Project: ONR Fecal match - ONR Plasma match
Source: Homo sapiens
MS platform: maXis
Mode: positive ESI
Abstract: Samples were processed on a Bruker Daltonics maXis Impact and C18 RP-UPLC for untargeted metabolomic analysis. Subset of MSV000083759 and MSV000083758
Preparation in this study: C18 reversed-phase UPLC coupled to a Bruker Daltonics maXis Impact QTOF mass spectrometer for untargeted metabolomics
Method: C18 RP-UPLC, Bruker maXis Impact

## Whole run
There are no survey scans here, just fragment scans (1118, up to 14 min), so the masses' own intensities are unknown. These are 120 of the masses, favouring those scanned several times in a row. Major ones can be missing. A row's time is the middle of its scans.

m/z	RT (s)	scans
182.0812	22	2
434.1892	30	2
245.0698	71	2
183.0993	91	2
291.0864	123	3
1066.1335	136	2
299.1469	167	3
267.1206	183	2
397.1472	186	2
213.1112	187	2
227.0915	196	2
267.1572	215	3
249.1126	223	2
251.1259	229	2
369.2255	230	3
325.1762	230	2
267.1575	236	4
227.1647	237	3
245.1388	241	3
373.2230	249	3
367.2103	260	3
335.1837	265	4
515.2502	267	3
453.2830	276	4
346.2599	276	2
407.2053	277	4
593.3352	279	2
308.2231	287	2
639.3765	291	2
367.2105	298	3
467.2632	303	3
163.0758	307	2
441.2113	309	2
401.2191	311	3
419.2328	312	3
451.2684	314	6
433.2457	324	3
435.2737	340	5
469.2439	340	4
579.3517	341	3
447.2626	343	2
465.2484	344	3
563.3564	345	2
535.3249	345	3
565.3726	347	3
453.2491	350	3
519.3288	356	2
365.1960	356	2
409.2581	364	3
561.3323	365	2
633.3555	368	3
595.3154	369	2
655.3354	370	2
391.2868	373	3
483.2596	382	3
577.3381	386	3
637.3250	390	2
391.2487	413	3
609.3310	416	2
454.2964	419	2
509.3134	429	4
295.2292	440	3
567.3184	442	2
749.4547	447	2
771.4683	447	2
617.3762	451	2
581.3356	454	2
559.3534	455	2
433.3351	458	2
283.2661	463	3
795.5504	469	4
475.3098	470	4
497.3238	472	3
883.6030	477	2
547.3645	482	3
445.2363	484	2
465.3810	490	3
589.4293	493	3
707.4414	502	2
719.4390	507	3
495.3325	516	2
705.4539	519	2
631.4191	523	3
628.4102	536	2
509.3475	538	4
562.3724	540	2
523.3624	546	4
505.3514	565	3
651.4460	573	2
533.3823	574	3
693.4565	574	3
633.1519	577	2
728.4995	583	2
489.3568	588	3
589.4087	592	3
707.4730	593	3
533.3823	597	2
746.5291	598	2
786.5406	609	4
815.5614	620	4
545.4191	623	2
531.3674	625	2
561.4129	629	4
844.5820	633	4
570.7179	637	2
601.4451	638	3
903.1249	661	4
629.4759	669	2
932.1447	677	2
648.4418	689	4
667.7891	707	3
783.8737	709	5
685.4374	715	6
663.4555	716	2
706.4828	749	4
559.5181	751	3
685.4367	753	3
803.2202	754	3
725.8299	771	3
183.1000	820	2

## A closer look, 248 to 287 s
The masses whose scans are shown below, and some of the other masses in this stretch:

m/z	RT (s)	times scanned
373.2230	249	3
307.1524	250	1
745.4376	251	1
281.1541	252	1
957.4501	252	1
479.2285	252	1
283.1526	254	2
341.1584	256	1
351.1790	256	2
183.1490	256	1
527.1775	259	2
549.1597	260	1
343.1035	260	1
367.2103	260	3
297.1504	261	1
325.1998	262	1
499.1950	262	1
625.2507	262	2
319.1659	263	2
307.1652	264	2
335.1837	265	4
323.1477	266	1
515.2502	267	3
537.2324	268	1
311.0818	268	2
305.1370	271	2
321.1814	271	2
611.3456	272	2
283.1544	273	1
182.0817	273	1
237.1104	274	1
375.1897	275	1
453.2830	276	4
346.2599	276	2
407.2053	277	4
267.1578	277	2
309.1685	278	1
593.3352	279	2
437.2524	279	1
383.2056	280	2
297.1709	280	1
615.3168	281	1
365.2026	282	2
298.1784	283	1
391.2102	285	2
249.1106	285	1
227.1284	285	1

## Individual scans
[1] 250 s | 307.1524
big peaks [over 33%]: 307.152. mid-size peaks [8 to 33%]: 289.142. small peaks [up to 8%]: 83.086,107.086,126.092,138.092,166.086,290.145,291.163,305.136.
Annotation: Ion C15H24NaO5+, likely [M+Na]+ of C15H24O5; structure open. This scan alone may not settle the call.
Peak assignments: 307.152: C15H24NaO5+ precursor; 289.142: C15H22NaO4+ (H2O lost); 107.086: C8H11+; 83.086: C6H11+

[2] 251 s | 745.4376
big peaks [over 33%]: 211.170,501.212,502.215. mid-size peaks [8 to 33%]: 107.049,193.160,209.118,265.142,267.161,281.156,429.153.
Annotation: Ion formula probably C38H65O14+. Another ion of the same compound would help confirm this. Much of the strong signal is not assigned to this ion.

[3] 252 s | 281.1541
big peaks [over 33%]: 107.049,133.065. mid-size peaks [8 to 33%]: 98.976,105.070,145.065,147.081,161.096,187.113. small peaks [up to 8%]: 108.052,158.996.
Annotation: Ion formula C19H21O2+; adduct and structure open.
Peak assignments: 187.113: C13H15O+ (C6H6O lost); 161.096: C11H13O+; 147.081: C10H11O+; 145.065: C10H9O+; 133.065: C9H9O+; 107.049: C7H7O+; 105.070: C8H9+

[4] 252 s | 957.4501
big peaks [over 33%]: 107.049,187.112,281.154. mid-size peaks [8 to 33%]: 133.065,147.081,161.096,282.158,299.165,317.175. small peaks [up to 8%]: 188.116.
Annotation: Ion formula C50H69O18+; adduct and structure open.
Peak assignments: 317.175: C19H25O4+; 299.165: C19H23O3+; 281.154: C19H21O2+; 187.112: C13H15O+; 161.096: C11H13O+; 147.081: C10H11O+; 133.065: C9H9O+; 107.049: C7H7O+

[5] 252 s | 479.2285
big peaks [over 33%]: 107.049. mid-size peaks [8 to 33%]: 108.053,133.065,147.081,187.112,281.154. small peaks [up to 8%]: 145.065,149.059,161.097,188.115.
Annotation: [M+H]+ of C25H34O9; a weak lead is OCC1OC(OC(CCc2ccc(O)cc2)CC(O)CCc2ccc(O)cc2)C(O)C(O)C1O or something close to it.
Peak assignments: 281.154: C19H21O2+; 187.112: C13H15O+; 161.097: C11H13O+; 149.059: C9H9O2+; 147.081: C10H11O+; 145.065: C10H9O+; 133.065: C9H9O+; 107.049: C7H7O+

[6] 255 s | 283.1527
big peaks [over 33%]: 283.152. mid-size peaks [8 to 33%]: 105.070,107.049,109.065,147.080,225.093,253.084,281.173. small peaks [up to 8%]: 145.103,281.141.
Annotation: Fragments with one fitting formula: 145.103 C11H13+.

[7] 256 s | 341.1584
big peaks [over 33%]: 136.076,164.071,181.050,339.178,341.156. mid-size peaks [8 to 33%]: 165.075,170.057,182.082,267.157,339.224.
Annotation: Ion formula probably C15H26NaO7+. The call may need more than this one scan. Much of the strong signal is not assigned to this ion.

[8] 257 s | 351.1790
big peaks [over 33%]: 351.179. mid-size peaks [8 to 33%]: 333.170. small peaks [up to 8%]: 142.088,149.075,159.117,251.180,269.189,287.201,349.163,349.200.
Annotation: Ion C17H28NaO6+, likely [M+Na]+ of C17H28O6; structure open. This scan alone may not settle the call.
Peak assignments: 351.179: C17H28NaO6+ precursor; 333.170: C17H26NaO5+ (H2O lost); 159.117: C12H15+

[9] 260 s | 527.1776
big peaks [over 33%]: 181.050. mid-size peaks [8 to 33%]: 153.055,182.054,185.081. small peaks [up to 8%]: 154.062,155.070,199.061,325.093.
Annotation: [M+H]+ of C24H30O13; a weak lead is COc1cc(C(=O)OCC2OC(Oc3cc(OC)c(OC)c(OC)c3)C(O)C(O)C2O)cc(OC)c1O or something close to it.
Structure candidates for C24H30O13 [M+H]+, most likely first: COc1cc(C(=O)OCC2OC(Oc3cc(OC)c(OC)c(OC)c3)C(O)C(O)C2O)cc(OC)c1O: 12%; COc1cc(OC)c(OC2OC(COC(=O)c3cc(OC)c(O)c(OC)c3)C(O)C(O)C2O)c(OC)c1 (in silico): 4%; not listed: 84%
Peak assignments: 325.093: C15H17O8+; 199.061: C9H11O5+; 185.081: C9H13O4+; 181.050: C9H9O4+; 153.055: C8H9O3+

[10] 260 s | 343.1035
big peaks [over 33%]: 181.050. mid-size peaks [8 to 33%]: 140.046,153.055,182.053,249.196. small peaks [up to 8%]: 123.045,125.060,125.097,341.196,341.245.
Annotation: Ion formula C15H19O9+; adduct and structure open.
Peak assignments: 181.050: C9H9O4+; 153.055: C8H9O3+; 125.060: C7H9O2+; 123.045: C7H7O2+

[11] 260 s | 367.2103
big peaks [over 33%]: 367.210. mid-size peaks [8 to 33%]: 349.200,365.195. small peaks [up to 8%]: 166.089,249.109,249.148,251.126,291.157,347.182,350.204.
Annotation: Ion C18H32NaO6+, likely [M+Na]+ of C18H32O6; structure open.
Peak assignments: 367.210: C18H32NaO6+ precursor; 349.200: C18H30NaO5+ (H2O lost); 291.157: C15H24NaO4+ (C3H8O2 lost); 251.126: C12H20NaO4+; 249.109: C12H18NaO4+

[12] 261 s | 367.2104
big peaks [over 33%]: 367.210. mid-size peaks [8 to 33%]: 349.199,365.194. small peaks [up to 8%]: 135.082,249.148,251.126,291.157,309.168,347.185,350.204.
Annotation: Ion formula probably C18H32NaO6+.
Structure candidates for C18H32O6 [M+Na]+, most likely first: delta14-9-PhytoF, CCC(O)C=CC(O)C1CC(O)C(CCCCCCCC(=O)O)O1: 6%; delta10-13-PhytoF, CCC1OC(C(O)C=CC(O)CCCCCCCC(=O)O)CC1O: 4%; not listed: 90%
Peak assignments: 367.210: C18H32NaO6+ precursor; 349.199: C18H30NaO5+ (H2O lost); 309.168: C15H26NaO5+ (C3H6O lost); 291.157: C15H24NaO4+ (C3H8O2 lost); 251.126: C12H20NaO4+; 135.082: C9H11O+

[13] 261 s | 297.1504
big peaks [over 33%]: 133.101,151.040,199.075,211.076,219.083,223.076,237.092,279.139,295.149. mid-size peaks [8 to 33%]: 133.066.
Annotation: Ion formula probably C19H21O3+.
Peak assignments: 279.139: C19H19O2+ (H2O lost); 237.092: C16H13O2+ (C3H8O lost); 223.076: C15H11O2+ (C4H10O lost); 219.083: C16H11O+; 211.076: C14H11O2+ (C5H10O lost); 199.075: C13H11O2+ (C6H10O lost); 151.040: C8H7O3+; 133.101: C10H13+; 133.066: C9H9O+

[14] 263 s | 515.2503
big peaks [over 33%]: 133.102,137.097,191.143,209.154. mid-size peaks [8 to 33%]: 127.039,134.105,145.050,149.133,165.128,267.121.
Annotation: Ion C25H39O11+, likely [M+H]+ of C25H38O11; structure open.
Peak assignments: 209.154: C13H21O2+; 191.143: C13H19O+; 165.128: C11H17O+; 149.133: C11H17+; 145.050: C6H9O4+; 137.097: C9H13O+; 133.102: C10H13+; 127.039: C6H7O3+

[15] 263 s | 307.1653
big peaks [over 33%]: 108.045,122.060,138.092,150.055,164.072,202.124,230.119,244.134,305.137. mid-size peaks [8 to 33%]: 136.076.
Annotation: Ion C16H23N2O4+, likely [M+H]+ of C16H22N2O4; structure open.
Peak assignments: 244.134: C15H18NO2+ (CH5NO2 lost); 230.119: C14H16NO2+ (C2H7NO2 lost); 202.124: C13H16NO+; 164.072: C9H10NO2+; 150.055: C8H8NO2+; 138.092: C8H12NO+; 136.076: C8H10NO+; 122.060: C7H8NO+; 108.045: C6H6NO+

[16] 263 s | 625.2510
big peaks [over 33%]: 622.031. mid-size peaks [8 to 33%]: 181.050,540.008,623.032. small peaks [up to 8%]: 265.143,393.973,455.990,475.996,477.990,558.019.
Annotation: Ion formula probably C30H41O14+. This scan alone may not settle the call. Much of the strong signal is not assigned to this ion.

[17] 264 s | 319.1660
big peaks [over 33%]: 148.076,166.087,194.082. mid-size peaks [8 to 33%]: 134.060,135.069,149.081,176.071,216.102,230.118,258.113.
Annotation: Ion C17H23N2O4+, likely [M+H]+ of C17H22N2O4; structure open.
Peak assignments: 258.113: C15H16NO3+ (C2H7NO lost); 230.118: C14H16NO2+ (C3H7NO2 lost); 216.102: C13H14NO2+; 194.082: C10H12NO3+; 176.071: C10H10NO2+; 166.087: C9H12NO2+; 148.076: C9H10NO+; 134.060: C8H8NO+

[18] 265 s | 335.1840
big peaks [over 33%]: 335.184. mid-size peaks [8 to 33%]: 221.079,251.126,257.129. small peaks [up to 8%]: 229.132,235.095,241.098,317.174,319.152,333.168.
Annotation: Ion formula probably C17H28NaO5+. This scan alone may not settle the call.
Structure candidates for C17H28O5 [M+Na]+, most likely first: Arteether, CCOC1OC2OC3(C)CCC4C(C)CCC(C1C)C24OO3: 24%; not listed: 76%
Peak assignments: 335.184: C17H28NaO5+ precursor; 319.152: C16H24NaO5+ (CH4 lost); 317.174: C17H26NaO4+ (H2O lost); 251.126: C12H20NaO4+ (C5H8O lost); 235.095: C11H16NaO4+; 221.079: C10H14NaO4+

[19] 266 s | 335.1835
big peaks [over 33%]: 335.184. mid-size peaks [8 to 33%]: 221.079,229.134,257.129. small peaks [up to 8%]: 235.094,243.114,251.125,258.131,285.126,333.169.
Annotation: Ion formula probably C17H28NaO5+. This scan alone may not settle the call.

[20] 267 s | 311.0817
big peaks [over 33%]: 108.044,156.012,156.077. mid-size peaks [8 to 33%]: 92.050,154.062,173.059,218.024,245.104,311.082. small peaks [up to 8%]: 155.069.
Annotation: [M+H]+ of C12H14N4O4S, probably Sulfadimethoxine, COc1cc(NS(=O)(=O)c2ccc(N)cc2)nc(OC)n1.
Structure candidates for C12H14N4O4S [M+H]+, most likely first: Sulfadimethoxine, COc1cc(NS(=O)(=O)c2ccc(N)cc2)nc(OC)n1: 79%; sulphamoprine, COc1cc(OC)nc(NS(=O)(=O)c2ccc(N)cc2)n1: 9%; Sulfadoxine, COc1ncnc(NS(=O)(=O)c2ccc(N)cc2)c1OC: 5%; not listed: 7%
Peak assignments: 311.082: C12H15N4O4S+ precursor; 245.104: C12H13N4O2+ (H2O2S lost); 218.024: C6H8N3O4S+ (C6H7N lost); 156.077: C6H10N3O2+; 156.012: C6H6NO2S+; 154.062: C6H8N3O2+; 108.044: C6H6NO+; 92.050: C6H6N+

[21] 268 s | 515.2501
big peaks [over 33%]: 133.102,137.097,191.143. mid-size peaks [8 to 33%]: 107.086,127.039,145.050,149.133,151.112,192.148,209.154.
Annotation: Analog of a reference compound (CC1=C(C=CC(C)OC2OC(CO)C(O)C(O)C2OC2OCC(O)(CO)C2O)C(C)(C)CC(=O)C1); mass difference +12.0000, +C. Likely C25H38O11, observed as [M+H]+. The scaffold is a hypothesis.
Peak assignments: 209.154: C13H21O2+; 191.143: C13H19O+; 151.112: C10H15O+; 149.133: C11H17+; 145.050: C6H9O4+; 137.097: C9H13O+; 133.102: C10H13+; 107.086: C8H11+

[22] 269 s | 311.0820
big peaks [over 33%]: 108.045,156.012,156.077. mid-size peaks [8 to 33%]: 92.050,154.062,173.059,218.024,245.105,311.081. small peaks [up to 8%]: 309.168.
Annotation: [M+H]+ of C12H14N4O4S, probably Sulfadimethoxine, COc1cc(NS(=O)(=O)c2ccc(N)cc2)nc(OC)n1.
Structure candidates for C12H14N4O4S [M+H]+, most likely first: Sulfadimethoxine, COc1cc(NS(=O)(=O)c2ccc(N)cc2)nc(OC)n1: 78%; sulphamoprine, COc1cc(OC)nc(NS(=O)(=O)c2ccc(N)cc2)n1: 9%; Sulfadoxine, COc1ncnc(NS(=O)(=O)c2ccc(N)cc2)c1OC: 5%; not listed: 8%
Peak assignments: 311.081: C12H15N4O4S+ precursor; 245.105: C12H13N4O2+ (H2O2S lost); 218.024: C6H8N3O4S+ (C6H7N lost); 156.077: C6H10N3O2+; 156.012: C6H6NO2S+; 154.062: C6H8N3O2+; 108.045: C6H6NO+; 92.050: C6H6N+

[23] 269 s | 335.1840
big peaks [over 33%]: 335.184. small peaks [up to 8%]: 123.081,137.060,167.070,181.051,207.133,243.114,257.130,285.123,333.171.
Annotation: Ion formula probably C19H27O5+.

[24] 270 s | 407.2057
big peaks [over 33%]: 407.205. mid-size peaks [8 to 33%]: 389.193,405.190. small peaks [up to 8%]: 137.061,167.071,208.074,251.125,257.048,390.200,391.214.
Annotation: Ion formula probably C20H32NaO7+. This scan alone may not settle the call.
Peak assignments: 407.205: C20H32NaO7+ precursor; 389.193: C20H30NaO6+ (H2O lost); 251.125: C12H20NaO4+; 167.071: C9H11O3+; 137.061: C8H9O2+

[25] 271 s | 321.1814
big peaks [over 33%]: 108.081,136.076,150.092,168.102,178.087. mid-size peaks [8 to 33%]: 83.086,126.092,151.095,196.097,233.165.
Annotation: Ion C17H25N2O4+, likely [M+H]+ of C17H24N2O4; structure open.
Peak assignments: 233.165: C14H21N2O+ (C3H4O3 lost); 196.097: C10H14NO3+; 178.087: C10H12NO2+; 168.102: C9H14NO2+; 150.092: C9H12NO+; 136.076: C8H10NO+; 126.092: C7H12NO+; 108.081: C7H10N+; 83.086: C6H11+

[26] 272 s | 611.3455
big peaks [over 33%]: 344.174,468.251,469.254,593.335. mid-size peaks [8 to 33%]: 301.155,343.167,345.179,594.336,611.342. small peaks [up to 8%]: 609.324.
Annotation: Ion C33H47N4O7+, likely [M+H]+ of C33H46N4O7; structure open.
Structure candidates for C33H46N4O7 [M+H]+, most likely first: CCC1C(C=C2NC(Cc3[nH]c(CC4NC(=O)C(C(C)O)=C4C)c(C)c3CCC(=O)O)=C(CCC(=O)O)C2C)NC(=O)C1C: 6%; CC=C1C(O)NC(Cc2[nH]c(C=c3[nH]c(=C(O)C4NC(=O)C(C)C4CC)c(C)c3CCC(=O)O)c(CCC(=O)O)c2C)C1C: 6%; not listed: 88%
Peak assignments: 611.342: C33H47N4O7+ precursor; 593.335: C33H45N4O6+ (H2O lost); 468.251: C26H34N3O5+; 343.167: C19H23N2O4+

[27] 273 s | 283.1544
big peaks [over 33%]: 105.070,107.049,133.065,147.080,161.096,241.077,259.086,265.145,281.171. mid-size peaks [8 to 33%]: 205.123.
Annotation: Ion formula probably C15H23O5+. This scan alone may not settle the call.
Structure candidates for C15H22O5 [M+H]+, most likely first: artemisinin, CC1CCC2C(C)C(=O)OC3OC4(C)CCC1C32OO4: 16%; not listed: 84%
Peak assignments: 265.145: C15H21O4+ (H2O lost); 205.123: C13H17O2+ (C2H6O3 lost); 161.096: C11H13O+; 147.080: C10H11O+; 133.065: C9H9O+; 107.049: C7H7O+; 105.070: C8H9+

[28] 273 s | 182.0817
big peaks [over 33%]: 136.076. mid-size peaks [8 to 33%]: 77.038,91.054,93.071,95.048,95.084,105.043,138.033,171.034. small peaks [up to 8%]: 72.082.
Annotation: Ion C9H12NO3+, likely [M+H]+ of C9H11NO3; structure open. Likely class: Carboxylic acids and derivatives.
Structure candidates for C9H11NO3 [M+H]+, most likely first: Tyrosine, NC(Cc1ccc(O)cc1)C(=O)O: 26%; 3-Hydroxyphenylalanine, NC(Cc1cccc(O)c1)C(=O)O: 6%; 3-oxo-1,2,3a,4,7,7a-hexahydroisoindole-1-carboxylic acid, O=C1NC(C(=O)O)C2CC=CCC12: 4%; not listed: 64%
Peak assignments: 136.076: C8H10NO+ (CH2O2 lost); 95.048: C6H7O+ (C3H5NO2 lost); 93.071: C7H9+ (C2H3NO3 lost); 91.054: C7H7+ (C2H5NO3 lost); 77.038: C6H5+

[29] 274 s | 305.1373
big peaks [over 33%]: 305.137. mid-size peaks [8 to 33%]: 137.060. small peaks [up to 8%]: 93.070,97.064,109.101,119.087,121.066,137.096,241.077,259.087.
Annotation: Ion formula probably C15H22NaO5+.
Structure candidates for C15H22O5 [M+Na]+, most likely first: Octyl gallate, CCCCCCCCOC(=O)c1cc(O)c(O)c(O)c1: 15%; not listed: 85%
Peak assignments: 305.137: C15H22NaO5+ precursor; 137.096: C9H13O+; 137.060: C8H9O2+; 121.066: C8H9O+; 119.087: C9H11+; 109.101: C8H13+; 93.070: C7H9+

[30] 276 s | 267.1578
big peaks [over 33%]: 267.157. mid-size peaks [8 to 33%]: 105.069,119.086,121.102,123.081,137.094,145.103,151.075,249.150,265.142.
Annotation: Fragments with one fitting formula: 119.086 C9H11+. Candidate ion formulas, none certain: C13H24NaO4+ 0.16.

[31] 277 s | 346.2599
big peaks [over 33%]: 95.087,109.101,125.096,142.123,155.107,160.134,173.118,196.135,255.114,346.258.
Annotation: Ion C18H36NO5+, likely [M+H]+ of C18H35NO5; structure open.
Peak assignments: 346.258: C18H36NO5+ precursor; 173.118: C9H17O3+; 160.134: C8H18NO2+; 155.107: C9H15O2+; 142.123: C8H16NO+; 109.101: C8H13+; 95.087: C7H11+

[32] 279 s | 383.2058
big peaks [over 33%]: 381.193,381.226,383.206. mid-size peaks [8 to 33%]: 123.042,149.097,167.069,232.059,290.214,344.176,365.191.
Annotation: Ion formula probably C18H32NaO7+. This scan alone may not settle the call.

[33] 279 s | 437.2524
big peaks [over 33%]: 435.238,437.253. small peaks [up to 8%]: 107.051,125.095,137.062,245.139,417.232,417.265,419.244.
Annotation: Candidate ion formulas, none certain: C24H37O7+ 0.54; C22H38NaO7+ 0.14. The first would be C24H36O7 as [M+H]+. Assuming C24H37O7+: assigned product ions: 419.244 C24H35O6+, 137.062 C8H9O2+.

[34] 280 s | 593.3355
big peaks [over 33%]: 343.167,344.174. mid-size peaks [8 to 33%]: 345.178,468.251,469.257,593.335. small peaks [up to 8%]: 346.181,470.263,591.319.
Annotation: Ion C33H45N4O6+, likely [M+H]+ of C33H44N4O6; structure open.
Structure candidates for C33H44N4O6 [M+H]+, most likely first: CCC1=C(C)C(=O)NC1CC1=NC(=Cc2[nH]c(CC3NC(=O)C(CC)C3C)c(C)c2CCC(=O)O)C(CCC(=O)O)=C1C (in silico): 12%; CCC=C(C)C(Cc1[nH]c(C=C2N=C(CC3NC(=O)C(C)=C3CC)C(C)=C2CCC(=O)O)c(CCC(=O)O)c1C)NC=O: 4%; not listed: 84%
Peak assignments: 593.335: C33H45N4O6+ precursor; 469.257: C28H37O6+; 343.167: C19H23N2O4+

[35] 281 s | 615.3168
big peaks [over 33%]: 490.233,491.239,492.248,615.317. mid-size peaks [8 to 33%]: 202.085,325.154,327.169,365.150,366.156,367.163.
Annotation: Appears at about the same time as scan 34, and the two masses fit one molecule, C33H44N4O6, as [M+H]+ there and [M+Na]+ here. Tentatively Urobilinogen, CCC1=C(C)C(Cc2[nH]c(Cc3[nH]c(CC4NC(=O)C(C)=C4CC)c(C)c3CCC(=O)O)c(CCC(=O)O)c2C)NC1=O (C33H44N4O6, [M+Na]+).
Structure candidates for C33H44N4O6 [M+Na]+, most likely first: Urobilinogen, CCC1=C(C)C(Cc2[nH]c(Cc3[nH]c(CC4NC(=O)C(C)=C4CC)c(C)c3CCC(=O)O)c(CCC(=O)O)c2C)NC1=O: 60%; CCC1=C(C)C(Cc2[nH]c(Cc3[nH]c(CC4NC(=O)C(CC)=C4C)c(C)c3CCC(=O)O)c(CCC(=O)O)c2C)NC1=O: 5%; not listed: 35%
Peak assignments: 615.317: C33H44N4NaO6+ precursor; 202.085: C10H13NNaO2+

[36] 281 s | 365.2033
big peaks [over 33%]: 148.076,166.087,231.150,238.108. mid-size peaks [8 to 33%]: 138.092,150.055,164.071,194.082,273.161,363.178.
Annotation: Unknown.

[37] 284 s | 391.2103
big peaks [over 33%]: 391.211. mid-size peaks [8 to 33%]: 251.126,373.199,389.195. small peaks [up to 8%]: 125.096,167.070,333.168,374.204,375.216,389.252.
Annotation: Ion formula probably C20H32NaO6+. This scan alone may not settle the call.
Peak assignments: 391.211: C20H32NaO6+ precursor; 373.199: C20H30NaO5+ (H2O lost); 251.126: C12H20NaO4+

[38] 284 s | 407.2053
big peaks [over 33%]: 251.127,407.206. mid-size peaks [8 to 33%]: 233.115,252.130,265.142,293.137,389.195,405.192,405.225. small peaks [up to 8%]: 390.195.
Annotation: Ion formula probably C20H32NaO7+.
Peak assignments: 407.206: C20H32NaO7+ precursor; 389.195: C20H30NaO6+ (H2O lost); 265.142: C13H22NaO4+; 251.127: C12H20NaO4+; 233.115: C12H18NaO3+

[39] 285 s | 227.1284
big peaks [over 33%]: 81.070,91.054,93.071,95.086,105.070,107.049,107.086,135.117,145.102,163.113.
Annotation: Ion C12H19O4+, likely [M+H]+ of C12H18O4; structure open. This scan alone may not settle the call.
Peak assignments: 163.113: C11H15O+ (CH2O2 + H2O lost); 145.102: C11H13+; 135.117: C10H15+ (C2H4O4 lost); 107.086: C8H11+; 107.049: C7H7O+; 105.070: C8H9+; 95.086: C7H11+; 93.071: C7H9+; 91.054: C7H7+; 81.070: C6H9+

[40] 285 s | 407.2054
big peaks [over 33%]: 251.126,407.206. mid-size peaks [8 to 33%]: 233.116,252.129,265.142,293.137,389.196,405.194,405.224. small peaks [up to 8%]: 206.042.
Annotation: Ion formula probably C20H32NaO7+.
Peak assignments: 407.206: C20H32NaO7+ precursor; 389.196: C20H30NaO6+ (H2O lost); 251.126: C12H20NaO4+; 233.116: C12H18NaO3+

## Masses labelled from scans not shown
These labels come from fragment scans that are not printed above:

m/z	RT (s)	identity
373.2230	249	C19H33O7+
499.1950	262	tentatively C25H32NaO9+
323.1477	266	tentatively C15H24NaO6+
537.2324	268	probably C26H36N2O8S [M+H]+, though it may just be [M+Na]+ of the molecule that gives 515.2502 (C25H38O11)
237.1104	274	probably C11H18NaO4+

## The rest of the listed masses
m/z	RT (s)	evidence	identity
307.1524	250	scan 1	probably C15H24O5 [M+Na]+
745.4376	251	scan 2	tentatively C38H65O14+ (the spectrum may be mixed)
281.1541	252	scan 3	C19H21O2+
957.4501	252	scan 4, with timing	probably [2M+H]+ of the molecule that gives 479.2285 (C25H34O9)
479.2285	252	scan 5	tentatively OCC1OC(OC(CCc2ccc(O)cc2)CC(O)CCc2ccc(O)cc2)C(O)C(O)C1O or an isomer, C25H34O9 [M+H]+
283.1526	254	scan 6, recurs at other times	unknown (perhaps background, or a peak's tail)
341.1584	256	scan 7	tentatively C15H26NaO7+ (the spectrum may be mixed)
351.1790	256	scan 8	probably C17H28O6 [M+Na]+
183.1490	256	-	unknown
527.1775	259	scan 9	tentatively COc1cc(C(=O)OCC2OC(Oc3cc(OC)c(OC)c(OC)c3)C(O)C(O)C2O)cc(OC)c1O or an isomer, C24H30O13 [M+H]+
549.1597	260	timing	probably [M+Na]+ of the molecule that gives 527.1775 (C24H30O13)
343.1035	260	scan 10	C15H19O9+
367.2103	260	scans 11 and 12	probably C18H32O6 [M+Na]+
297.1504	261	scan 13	tentatively C19H21O3+
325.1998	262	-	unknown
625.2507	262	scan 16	tentatively C30H41O14+ (the spectrum may be mixed)
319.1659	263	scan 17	probably C17H22N2O4 [M+H]+
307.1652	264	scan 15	probably C16H22N2O4 [M+H]+
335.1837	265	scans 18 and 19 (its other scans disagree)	tentatively C17H28NaO5+
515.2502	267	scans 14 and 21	probably C25H38O11 [M+H]+
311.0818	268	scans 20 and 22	likely Sulfadimethoxine, C12H14N4O4S [M+H]+, often an added standard
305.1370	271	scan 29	tentatively C15H22NaO5+
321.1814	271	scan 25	probably C17H24N2O4 [M+H]+
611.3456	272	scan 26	probably C33H46N4O7 [M+H]+
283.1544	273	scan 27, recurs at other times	tentatively C15H23O5+ (perhaps background, or a peak's tail)
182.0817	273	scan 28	probably C9H11NO3 [M+H]+
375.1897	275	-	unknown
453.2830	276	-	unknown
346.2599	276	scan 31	probably C18H35NO5 [M+H]+
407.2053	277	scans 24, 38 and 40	tentatively C20H32NaO7+
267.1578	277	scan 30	unknown
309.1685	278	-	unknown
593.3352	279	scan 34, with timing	probably [M+H]+ of the molecule that gives 615.3168 (tentatively Urobilinogen)
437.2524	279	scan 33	unknown
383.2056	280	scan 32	tentatively C18H32NaO7+
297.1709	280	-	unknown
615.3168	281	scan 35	tentatively Urobilinogen, C33H44N4O6 [M+Na]+
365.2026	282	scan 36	unknown
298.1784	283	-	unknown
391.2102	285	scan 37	tentatively C20H32NaO6+
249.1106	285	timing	probably [M+Na]+ of the molecule that gives 227.1284 (C12H18O4)
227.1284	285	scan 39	probably C12H18O4 [M+H]+

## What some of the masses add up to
- At 252 s, 2 masses probably come from one molecule, tentatively OCC1OC(OC(CCc2ccc(O)cc2)CC(O)CCc2ccc(O)cc2)C(O)C(O)C1O or an isomer (C25H34O9): 479.2285 [M+H]+ and 957.4501 [2M+H]+.
- At 259 s, 2 masses probably come from one molecule, tentatively COc1cc(C(=O)OCC2OC(Oc3cc(OC)c(OC)c(OC)c3)C(O)C(O)C2O)cc(OC)c1O or an isomer (C24H30O13): 527.1775 [M+H]+ and 549.1597 [M+Na]+.
- At 281 s, 2 masses probably come from one molecule, tentatively Urobilinogen (C33H44N4O6): 615.3168 [M+Na]+ and 593.3352 [M+H]+.
- At 285 s, 2 masses probably come from one molecule, C12H18O4: 227.1284 [M+H]+ and 249.1106 [M+Na]+.